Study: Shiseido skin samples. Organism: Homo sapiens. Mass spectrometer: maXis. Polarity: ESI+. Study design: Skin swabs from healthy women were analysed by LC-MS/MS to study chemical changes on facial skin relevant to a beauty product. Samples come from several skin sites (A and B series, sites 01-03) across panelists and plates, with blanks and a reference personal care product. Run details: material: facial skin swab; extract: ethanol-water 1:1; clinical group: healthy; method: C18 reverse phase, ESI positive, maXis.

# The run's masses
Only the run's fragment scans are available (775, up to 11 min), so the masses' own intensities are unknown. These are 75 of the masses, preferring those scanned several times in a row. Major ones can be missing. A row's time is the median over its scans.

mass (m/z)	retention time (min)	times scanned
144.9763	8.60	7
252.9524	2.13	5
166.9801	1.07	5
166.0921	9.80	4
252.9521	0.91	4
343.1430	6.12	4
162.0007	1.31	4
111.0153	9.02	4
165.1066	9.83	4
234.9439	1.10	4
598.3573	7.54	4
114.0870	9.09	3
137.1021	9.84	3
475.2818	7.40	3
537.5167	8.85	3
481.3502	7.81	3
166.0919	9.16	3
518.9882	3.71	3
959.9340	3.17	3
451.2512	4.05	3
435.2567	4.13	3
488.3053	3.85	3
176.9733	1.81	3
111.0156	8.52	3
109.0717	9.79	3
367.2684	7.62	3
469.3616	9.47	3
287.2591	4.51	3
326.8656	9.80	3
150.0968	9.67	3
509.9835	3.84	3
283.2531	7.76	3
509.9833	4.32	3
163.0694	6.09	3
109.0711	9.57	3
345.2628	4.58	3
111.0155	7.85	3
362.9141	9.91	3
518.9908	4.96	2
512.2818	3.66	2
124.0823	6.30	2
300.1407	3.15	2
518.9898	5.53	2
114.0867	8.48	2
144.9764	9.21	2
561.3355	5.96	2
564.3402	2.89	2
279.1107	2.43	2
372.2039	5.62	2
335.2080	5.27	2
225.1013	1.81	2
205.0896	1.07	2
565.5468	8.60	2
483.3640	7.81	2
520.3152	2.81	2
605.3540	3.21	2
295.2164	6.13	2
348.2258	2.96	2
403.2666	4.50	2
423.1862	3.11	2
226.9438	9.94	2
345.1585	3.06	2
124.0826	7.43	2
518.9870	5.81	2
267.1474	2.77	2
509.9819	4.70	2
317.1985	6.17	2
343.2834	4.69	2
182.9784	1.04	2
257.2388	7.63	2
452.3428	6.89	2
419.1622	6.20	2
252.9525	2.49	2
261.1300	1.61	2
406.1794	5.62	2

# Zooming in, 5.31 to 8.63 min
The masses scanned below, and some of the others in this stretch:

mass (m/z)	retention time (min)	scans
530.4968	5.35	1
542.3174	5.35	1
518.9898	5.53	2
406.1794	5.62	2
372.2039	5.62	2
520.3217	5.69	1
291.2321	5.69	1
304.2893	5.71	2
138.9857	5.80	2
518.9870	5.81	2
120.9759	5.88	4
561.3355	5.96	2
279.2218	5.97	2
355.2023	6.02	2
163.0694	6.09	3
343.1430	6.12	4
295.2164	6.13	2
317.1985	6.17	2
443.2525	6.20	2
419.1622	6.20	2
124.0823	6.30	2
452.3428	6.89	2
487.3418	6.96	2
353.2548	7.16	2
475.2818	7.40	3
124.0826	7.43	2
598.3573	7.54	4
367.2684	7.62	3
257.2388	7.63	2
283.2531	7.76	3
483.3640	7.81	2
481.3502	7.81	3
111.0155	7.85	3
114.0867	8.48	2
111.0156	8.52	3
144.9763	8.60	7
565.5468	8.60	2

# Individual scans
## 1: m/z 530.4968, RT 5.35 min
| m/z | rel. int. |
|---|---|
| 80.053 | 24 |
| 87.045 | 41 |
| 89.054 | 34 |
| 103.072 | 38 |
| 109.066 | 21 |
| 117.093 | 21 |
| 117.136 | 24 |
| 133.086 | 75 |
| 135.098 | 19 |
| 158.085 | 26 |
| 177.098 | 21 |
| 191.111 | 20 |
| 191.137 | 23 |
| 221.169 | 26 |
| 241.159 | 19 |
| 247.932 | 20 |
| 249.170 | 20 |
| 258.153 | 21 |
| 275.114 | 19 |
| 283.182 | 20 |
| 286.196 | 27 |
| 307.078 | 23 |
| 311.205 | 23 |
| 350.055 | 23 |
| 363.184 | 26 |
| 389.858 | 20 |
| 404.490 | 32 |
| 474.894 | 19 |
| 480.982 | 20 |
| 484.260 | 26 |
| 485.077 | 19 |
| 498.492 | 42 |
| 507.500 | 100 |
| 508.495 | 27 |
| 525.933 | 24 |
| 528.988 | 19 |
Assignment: Fragments with one fitting formula: 117.093 C6H13O2+, 87.045 C4H7O2+.

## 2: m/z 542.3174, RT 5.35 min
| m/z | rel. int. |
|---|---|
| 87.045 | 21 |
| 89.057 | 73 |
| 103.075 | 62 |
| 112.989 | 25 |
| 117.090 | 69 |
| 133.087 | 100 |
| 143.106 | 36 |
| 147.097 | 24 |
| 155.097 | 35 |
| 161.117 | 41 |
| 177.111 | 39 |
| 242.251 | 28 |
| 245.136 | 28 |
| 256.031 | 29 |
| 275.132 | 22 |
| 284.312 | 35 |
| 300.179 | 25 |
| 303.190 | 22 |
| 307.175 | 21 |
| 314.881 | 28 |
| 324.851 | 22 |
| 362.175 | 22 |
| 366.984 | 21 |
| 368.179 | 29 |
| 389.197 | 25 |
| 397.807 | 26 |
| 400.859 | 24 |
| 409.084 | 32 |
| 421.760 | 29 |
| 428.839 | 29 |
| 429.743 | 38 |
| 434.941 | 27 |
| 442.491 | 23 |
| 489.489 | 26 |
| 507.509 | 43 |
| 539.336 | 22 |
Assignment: Tentative composition C24H48NO12+.

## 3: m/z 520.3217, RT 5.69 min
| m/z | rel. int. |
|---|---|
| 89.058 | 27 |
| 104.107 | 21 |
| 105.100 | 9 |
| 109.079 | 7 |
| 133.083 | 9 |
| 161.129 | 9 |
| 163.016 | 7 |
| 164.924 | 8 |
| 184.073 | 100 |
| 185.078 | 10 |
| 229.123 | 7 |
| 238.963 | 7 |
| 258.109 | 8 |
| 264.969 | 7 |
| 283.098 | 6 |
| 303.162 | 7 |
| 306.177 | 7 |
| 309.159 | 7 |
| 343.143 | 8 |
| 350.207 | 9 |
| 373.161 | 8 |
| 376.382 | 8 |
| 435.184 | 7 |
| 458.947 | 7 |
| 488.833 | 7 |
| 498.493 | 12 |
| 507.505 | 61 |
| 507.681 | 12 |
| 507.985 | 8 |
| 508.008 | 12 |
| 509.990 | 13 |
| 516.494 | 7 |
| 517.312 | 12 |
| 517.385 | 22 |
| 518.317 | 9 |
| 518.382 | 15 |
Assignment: Fragments with one fitting formula: 104.107 C5H14NO+, 89.058 C4H9O2+. Possible markers: 104.107 (choline), 89.058 (polyethylene glycol unit).

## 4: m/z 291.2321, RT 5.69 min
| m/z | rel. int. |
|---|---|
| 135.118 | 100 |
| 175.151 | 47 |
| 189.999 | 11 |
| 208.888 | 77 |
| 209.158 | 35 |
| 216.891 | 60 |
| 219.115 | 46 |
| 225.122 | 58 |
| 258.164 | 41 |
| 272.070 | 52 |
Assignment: Tentative composition C19H31O2+.

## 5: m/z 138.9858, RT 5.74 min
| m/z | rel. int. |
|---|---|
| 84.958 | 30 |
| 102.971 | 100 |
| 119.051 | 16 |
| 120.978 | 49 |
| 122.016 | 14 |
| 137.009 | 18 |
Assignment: Likely inorganic or metal-containing ion. This scan alone may not settle the call. Estimated probability 0.68.

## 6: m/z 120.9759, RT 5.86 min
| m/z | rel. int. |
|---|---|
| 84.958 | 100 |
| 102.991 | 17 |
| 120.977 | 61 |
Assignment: Likely inorganic or metal-containing ion. This scan alone may not settle the call. Estimated probability 0.75.

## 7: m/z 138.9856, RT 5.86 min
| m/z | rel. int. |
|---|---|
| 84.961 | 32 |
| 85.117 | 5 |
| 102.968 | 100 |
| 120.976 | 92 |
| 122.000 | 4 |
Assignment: Likely inorganic or metal-containing ion. This scan alone may not settle the call. Estimated probability 0.58.

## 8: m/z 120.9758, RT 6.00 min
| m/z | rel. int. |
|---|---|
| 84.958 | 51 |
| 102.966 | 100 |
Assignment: Likely inorganic or metal-containing ion. This scan alone may not settle the call. Estimated probability 0.78.

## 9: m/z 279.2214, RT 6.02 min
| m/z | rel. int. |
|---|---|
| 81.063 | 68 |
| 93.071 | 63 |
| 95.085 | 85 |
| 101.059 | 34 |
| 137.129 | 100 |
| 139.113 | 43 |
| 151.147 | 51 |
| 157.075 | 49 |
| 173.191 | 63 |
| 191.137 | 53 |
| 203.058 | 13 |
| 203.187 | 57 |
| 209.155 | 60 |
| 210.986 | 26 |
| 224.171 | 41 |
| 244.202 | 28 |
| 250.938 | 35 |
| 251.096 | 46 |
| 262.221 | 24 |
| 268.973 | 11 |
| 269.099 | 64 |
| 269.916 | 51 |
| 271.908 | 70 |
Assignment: Fragments with one fitting formula: 173.191 C11H25O+.

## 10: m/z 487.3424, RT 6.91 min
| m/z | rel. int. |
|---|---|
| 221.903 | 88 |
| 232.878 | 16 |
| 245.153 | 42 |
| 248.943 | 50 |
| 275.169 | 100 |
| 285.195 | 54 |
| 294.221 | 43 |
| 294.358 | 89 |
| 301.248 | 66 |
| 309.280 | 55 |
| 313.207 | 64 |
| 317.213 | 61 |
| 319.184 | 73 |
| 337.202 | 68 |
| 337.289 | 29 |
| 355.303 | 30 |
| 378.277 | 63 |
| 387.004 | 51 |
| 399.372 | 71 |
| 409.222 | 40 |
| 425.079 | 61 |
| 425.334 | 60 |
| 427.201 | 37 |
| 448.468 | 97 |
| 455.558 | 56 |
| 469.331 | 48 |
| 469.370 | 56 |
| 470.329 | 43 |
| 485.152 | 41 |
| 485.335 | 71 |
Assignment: Mass differences fit H2O to 469.331, C5H8O4 to 355.303.

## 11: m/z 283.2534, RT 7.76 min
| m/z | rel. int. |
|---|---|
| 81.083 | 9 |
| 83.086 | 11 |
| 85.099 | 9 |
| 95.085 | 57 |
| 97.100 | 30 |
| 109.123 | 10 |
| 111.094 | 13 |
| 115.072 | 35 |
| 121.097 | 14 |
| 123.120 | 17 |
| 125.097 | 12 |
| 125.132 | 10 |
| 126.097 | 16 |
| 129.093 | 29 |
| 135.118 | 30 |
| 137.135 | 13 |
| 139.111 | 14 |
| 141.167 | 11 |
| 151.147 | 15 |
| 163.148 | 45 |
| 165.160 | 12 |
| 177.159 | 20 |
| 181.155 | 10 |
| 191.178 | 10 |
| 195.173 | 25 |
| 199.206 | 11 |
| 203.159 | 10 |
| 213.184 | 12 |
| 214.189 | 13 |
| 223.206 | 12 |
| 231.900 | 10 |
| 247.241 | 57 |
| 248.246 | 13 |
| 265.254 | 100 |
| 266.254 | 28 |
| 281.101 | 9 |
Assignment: Fragments with one fitting formula: 83.086 C6H11+.

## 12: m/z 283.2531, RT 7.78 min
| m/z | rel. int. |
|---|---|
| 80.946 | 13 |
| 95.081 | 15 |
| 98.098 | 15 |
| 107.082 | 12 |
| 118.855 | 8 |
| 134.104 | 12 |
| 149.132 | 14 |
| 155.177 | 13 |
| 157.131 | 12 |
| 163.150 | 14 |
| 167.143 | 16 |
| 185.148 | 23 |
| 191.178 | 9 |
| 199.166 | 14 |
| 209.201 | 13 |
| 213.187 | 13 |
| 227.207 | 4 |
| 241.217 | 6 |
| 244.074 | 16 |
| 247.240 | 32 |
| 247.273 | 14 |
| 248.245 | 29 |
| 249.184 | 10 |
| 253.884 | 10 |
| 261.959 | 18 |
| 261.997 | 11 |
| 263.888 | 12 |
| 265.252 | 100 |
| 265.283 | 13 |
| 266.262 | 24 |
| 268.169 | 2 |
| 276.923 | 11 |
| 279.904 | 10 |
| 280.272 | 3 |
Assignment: Fragments with one fitting formula: 98.098 C6H12N+.

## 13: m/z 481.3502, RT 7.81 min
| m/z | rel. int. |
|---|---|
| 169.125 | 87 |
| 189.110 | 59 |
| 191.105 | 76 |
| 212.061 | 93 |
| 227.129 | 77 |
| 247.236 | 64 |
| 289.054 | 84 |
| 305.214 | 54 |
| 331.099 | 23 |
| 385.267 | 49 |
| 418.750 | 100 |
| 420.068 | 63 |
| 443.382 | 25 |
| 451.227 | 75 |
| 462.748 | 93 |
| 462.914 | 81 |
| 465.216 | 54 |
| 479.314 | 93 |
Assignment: Composition C26H50NaO6+; not identified further. Another ion of the same compound would help confirm this.

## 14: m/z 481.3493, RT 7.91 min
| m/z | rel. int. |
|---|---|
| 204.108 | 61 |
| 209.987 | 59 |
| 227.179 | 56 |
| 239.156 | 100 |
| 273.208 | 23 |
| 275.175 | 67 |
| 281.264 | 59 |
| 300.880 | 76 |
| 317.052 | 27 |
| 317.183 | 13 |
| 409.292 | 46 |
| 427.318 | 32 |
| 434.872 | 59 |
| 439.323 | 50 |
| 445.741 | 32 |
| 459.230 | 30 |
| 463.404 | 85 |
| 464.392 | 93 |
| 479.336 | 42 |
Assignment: Tentative composition C26H50NaO6+. Another ion of the same compound would help confirm this. Much of the strong signal is not assigned to this ion.

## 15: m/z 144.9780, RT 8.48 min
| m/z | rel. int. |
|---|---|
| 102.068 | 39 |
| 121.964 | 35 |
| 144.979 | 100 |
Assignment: Likely inorganic or metal-containing ion. This scan alone may not settle the call. Estimated probability 0.69.

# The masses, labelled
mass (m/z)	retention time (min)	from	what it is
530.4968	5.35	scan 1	unknown
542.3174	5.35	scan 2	tentatively C24H48NO12+
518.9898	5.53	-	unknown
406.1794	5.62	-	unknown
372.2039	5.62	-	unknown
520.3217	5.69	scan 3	unknown
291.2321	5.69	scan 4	tentatively C19H31O2+
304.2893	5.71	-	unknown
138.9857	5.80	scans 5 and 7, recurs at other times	probably an inorganic or metal-containing ion (perhaps background, or a peak's tail)
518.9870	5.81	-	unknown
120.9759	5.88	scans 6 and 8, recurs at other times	probably an inorganic or metal-containing ion (perhaps background, or a peak's tail)
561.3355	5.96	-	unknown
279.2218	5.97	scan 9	unknown
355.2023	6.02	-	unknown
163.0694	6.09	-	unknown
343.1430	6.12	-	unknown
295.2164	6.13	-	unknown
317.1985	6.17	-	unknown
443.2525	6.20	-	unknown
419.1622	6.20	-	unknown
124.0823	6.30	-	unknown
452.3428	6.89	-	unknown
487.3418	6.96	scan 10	unknown
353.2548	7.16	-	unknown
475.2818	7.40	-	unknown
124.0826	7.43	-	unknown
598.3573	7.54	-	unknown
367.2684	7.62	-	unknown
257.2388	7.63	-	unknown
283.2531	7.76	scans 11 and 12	unknown
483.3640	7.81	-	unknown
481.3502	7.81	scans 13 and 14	probably C26H50NaO6+
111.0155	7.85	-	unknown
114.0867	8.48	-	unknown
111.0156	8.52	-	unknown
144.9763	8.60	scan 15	probably an inorganic or metal-containing ion
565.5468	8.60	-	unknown